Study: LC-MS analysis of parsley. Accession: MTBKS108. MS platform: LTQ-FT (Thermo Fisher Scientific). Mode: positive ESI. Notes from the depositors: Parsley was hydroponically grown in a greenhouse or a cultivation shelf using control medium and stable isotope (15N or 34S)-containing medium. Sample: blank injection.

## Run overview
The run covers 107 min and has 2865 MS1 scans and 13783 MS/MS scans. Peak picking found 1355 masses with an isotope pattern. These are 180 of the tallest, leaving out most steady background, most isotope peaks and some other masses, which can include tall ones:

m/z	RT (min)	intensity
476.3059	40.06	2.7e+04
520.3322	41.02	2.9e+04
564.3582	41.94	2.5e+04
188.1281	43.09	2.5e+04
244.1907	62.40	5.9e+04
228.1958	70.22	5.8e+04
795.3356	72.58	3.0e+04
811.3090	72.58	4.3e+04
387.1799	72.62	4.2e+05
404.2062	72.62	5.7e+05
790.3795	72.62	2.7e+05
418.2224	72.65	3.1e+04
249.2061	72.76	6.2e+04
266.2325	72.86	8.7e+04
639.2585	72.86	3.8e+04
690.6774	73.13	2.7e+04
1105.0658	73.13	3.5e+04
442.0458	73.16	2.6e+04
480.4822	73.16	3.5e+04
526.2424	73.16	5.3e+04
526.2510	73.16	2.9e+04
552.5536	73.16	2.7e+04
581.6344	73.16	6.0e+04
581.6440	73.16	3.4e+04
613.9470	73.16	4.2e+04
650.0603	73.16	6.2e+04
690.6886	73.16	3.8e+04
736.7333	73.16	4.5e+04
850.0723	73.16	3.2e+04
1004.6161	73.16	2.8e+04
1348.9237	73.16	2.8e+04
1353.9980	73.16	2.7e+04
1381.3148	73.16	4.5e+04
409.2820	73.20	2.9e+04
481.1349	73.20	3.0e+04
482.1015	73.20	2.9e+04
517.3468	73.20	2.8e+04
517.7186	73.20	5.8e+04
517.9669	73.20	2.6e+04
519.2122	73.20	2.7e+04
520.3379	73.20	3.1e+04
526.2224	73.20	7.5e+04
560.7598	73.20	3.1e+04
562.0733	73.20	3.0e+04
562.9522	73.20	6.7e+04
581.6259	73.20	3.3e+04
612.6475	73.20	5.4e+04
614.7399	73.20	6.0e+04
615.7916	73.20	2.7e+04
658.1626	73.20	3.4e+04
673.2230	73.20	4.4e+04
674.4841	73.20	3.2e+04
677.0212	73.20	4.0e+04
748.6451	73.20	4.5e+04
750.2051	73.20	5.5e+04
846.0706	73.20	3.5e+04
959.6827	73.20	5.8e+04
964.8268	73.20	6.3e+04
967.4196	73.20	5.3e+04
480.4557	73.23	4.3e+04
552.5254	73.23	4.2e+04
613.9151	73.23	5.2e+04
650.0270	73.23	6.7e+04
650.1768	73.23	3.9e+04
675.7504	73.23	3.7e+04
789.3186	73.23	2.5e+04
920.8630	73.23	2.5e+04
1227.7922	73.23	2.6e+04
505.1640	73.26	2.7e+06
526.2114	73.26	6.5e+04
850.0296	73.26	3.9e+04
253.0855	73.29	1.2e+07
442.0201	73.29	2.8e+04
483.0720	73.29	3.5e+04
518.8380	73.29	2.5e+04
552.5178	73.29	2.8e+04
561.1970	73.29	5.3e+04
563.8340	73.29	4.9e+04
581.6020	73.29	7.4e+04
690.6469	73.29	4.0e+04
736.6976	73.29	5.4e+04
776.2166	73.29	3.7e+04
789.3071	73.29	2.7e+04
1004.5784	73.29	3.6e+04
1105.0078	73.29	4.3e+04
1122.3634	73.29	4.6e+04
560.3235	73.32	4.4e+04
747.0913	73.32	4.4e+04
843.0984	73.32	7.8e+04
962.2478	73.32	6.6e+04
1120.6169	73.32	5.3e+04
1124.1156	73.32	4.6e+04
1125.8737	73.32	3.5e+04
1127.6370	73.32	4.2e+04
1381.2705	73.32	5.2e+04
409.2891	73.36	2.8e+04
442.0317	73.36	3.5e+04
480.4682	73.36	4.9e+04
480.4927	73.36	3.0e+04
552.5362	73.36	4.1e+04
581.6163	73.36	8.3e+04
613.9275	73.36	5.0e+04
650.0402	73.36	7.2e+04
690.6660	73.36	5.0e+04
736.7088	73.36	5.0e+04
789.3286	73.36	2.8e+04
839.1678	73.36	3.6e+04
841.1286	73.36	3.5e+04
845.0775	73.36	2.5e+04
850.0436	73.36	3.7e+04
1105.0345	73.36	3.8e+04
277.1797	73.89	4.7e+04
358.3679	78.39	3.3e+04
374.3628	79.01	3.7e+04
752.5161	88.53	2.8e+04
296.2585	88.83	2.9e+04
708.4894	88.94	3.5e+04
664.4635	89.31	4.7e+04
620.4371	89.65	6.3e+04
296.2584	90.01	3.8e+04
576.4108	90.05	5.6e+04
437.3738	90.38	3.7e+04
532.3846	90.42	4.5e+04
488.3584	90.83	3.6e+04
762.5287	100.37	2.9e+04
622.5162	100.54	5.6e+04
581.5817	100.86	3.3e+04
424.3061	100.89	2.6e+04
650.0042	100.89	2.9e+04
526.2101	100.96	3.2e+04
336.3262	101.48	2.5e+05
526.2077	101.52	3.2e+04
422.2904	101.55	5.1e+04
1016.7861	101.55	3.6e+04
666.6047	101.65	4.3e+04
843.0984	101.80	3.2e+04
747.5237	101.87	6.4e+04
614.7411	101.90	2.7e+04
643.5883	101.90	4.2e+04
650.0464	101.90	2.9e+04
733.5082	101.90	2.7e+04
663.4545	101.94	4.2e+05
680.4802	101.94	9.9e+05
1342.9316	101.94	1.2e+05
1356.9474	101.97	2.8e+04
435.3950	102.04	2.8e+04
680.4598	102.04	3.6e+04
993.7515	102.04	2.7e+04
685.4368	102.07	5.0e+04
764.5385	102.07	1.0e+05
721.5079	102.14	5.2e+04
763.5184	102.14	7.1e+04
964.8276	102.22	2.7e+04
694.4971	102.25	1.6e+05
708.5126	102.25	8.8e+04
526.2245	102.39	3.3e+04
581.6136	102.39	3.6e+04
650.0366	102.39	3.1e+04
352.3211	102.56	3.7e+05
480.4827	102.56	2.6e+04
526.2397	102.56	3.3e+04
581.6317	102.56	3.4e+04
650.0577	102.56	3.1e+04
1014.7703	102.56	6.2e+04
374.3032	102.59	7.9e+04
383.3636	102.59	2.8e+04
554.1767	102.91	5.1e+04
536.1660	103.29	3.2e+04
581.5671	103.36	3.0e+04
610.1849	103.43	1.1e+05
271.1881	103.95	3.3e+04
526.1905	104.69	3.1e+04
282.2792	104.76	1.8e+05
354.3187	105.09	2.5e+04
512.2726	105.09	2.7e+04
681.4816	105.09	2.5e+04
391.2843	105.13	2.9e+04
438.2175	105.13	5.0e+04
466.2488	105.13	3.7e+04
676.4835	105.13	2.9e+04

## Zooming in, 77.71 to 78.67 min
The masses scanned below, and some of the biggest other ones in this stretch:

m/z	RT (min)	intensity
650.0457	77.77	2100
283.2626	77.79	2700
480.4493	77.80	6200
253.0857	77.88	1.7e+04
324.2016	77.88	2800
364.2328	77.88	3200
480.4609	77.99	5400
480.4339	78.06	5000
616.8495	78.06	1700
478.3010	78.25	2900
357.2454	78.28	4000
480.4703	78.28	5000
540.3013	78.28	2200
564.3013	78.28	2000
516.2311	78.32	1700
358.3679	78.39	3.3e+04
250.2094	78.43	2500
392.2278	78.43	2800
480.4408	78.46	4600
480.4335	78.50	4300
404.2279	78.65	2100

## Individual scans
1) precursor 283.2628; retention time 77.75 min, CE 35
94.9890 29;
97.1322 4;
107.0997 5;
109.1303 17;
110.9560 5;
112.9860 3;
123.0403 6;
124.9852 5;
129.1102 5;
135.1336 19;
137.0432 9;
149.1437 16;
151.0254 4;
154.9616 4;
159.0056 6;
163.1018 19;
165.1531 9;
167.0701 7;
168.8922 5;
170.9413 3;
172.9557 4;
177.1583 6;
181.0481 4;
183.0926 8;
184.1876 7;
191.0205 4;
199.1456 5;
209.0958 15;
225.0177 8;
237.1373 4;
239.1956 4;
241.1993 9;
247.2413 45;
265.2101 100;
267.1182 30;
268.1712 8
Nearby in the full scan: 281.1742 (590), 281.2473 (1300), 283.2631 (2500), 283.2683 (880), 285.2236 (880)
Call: Tentative composition C18H35O2+. Much of the strong signal is not assigned to this ion.

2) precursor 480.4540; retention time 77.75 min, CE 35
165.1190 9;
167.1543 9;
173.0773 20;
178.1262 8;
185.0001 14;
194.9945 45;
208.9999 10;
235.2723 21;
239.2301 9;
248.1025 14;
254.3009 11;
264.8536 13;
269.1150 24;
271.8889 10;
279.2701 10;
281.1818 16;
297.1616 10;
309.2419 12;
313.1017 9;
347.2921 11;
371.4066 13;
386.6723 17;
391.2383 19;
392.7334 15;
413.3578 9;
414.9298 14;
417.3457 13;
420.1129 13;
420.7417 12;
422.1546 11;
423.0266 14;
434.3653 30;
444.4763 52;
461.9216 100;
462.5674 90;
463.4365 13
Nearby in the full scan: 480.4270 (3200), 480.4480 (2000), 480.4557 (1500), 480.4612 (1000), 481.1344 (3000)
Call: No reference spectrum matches. No confident formula. Neutral losses: HCl to 444.4763. The spectrum may be mixed.

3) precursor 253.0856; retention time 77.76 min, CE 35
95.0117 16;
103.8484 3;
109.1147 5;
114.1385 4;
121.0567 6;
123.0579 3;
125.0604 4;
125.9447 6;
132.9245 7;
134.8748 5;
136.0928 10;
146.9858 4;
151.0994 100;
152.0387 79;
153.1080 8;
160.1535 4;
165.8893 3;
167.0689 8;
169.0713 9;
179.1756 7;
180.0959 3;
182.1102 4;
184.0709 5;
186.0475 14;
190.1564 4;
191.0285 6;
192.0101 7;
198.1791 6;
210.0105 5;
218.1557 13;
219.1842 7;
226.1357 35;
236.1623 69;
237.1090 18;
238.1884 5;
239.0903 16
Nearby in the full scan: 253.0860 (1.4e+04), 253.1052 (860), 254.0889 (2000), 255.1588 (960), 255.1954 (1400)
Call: Tentative composition C16H13O3+. A better scan would help confirm this. Much of the strong signal is not assigned to this ion.

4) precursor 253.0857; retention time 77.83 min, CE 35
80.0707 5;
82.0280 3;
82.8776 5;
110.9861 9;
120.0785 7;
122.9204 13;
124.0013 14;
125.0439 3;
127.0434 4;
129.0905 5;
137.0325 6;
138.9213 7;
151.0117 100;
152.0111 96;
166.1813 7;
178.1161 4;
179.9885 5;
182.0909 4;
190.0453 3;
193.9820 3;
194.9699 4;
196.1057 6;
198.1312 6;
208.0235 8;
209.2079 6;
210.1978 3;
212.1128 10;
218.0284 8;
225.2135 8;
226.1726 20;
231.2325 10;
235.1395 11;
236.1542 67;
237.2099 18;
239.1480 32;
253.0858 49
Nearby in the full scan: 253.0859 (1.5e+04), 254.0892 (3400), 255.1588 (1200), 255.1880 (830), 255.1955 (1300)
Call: Tentative composition C16H13O3+. A better scan would help confirm this. Much of the strong signal is not assigned to this ion.

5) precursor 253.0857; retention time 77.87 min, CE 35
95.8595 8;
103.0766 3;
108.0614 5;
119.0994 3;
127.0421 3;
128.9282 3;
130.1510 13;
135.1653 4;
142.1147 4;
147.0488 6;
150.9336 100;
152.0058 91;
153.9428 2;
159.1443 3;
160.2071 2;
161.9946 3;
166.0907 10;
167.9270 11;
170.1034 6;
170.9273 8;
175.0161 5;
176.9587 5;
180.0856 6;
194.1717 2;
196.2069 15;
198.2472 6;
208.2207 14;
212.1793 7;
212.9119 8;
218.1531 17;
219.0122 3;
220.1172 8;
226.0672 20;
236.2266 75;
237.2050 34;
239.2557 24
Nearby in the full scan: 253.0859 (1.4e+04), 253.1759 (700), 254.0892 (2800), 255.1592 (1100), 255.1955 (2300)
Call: Tentative composition C16H13O3+. A better scan would help confirm this. Much of the strong signal is not assigned to this ion.

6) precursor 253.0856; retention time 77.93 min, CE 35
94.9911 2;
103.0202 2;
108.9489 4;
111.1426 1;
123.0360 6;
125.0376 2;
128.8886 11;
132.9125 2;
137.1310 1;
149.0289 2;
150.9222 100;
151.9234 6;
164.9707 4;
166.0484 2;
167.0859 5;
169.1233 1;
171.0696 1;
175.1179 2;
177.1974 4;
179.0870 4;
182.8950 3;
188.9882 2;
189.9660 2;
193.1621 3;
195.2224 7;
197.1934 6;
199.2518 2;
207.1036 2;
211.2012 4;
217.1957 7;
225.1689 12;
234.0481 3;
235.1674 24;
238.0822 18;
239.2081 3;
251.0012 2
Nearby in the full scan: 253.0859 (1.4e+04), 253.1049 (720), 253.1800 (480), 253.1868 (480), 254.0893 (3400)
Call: Tentative composition C16H13O3+. A better scan would help confirm this. Much of the strong signal is not assigned to this ion.

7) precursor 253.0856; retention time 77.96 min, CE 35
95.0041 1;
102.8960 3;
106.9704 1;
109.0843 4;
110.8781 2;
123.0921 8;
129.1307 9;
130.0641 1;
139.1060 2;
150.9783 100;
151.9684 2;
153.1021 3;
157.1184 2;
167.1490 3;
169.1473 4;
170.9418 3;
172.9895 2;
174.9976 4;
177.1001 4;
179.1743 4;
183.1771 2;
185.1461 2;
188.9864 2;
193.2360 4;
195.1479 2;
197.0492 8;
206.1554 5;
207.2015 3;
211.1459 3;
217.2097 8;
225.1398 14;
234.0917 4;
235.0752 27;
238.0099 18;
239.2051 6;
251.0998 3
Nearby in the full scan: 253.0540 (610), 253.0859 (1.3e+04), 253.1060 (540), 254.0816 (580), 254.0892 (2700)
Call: Tentative composition C16H13O3+. A better scan would help confirm this. Much of the strong signal is not assigned to this ion.

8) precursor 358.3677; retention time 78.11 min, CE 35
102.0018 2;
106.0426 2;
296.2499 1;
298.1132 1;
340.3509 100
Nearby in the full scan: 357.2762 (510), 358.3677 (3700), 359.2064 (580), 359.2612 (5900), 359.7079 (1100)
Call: Tentative composition C22H48NO2+. A better scan would help confirm this. Much of the strong signal is not assigned to this ion.

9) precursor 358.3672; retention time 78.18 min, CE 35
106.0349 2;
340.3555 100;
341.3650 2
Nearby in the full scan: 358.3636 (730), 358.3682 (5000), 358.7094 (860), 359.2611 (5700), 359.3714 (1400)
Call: Tentative composition C22H48NO2+.

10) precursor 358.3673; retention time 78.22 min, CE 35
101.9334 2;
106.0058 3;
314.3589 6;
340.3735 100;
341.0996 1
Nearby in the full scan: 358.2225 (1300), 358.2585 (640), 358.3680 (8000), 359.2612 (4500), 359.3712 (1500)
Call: Tentative composition C22H48NO2+. A better scan would help confirm this. Much of the strong signal is not assigned to this ion.

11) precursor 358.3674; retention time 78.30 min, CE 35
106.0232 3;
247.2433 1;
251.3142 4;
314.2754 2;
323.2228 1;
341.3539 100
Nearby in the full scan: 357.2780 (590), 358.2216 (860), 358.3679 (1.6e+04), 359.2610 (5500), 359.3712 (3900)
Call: Tentative composition C22H48NO2+. Much of the strong signal is not assigned to this ion.

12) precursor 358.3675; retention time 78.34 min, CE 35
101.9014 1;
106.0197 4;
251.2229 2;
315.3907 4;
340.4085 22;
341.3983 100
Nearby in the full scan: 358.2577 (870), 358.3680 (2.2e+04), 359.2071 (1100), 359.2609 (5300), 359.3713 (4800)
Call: Tentative composition C22H48NO2+. Much of the strong signal is not assigned to this ion.

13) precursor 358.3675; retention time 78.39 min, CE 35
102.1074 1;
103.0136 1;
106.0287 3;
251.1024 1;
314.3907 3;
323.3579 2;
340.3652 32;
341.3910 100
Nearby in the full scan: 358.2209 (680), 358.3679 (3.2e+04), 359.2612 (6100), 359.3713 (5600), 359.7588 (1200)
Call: Tentative composition C22H48NO2+. Much of the strong signal is not assigned to this ion.

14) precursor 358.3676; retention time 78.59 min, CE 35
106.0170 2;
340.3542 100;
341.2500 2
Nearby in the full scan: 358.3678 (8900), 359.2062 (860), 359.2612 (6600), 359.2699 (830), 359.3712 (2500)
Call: Tentative composition C22H48NO2+.

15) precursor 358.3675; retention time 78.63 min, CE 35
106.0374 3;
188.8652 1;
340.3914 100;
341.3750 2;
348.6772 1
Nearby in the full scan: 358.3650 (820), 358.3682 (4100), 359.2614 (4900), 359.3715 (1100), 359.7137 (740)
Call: Tentative composition C22H48NO2+. A better scan would help confirm this. Much of the strong signal is not assigned to this ion.

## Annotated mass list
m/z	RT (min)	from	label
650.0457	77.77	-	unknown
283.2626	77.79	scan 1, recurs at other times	tentatively C18H35O2+ (the spectrum may be mixed) (perhaps background, or a peak's tail)
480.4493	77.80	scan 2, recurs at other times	unknown (perhaps background, or a peak's tail)
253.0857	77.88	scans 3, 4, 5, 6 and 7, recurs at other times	tentatively C16H13O3+ (the spectrum may be mixed) (perhaps background, or a peak's tail)
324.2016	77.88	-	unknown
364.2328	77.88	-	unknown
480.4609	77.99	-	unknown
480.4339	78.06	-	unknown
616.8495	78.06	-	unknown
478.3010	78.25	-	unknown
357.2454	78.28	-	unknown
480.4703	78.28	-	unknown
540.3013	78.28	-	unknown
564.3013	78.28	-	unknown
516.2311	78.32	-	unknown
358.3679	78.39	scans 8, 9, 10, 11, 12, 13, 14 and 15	tentatively C22H48NO2+ (the spectrum may be mixed)
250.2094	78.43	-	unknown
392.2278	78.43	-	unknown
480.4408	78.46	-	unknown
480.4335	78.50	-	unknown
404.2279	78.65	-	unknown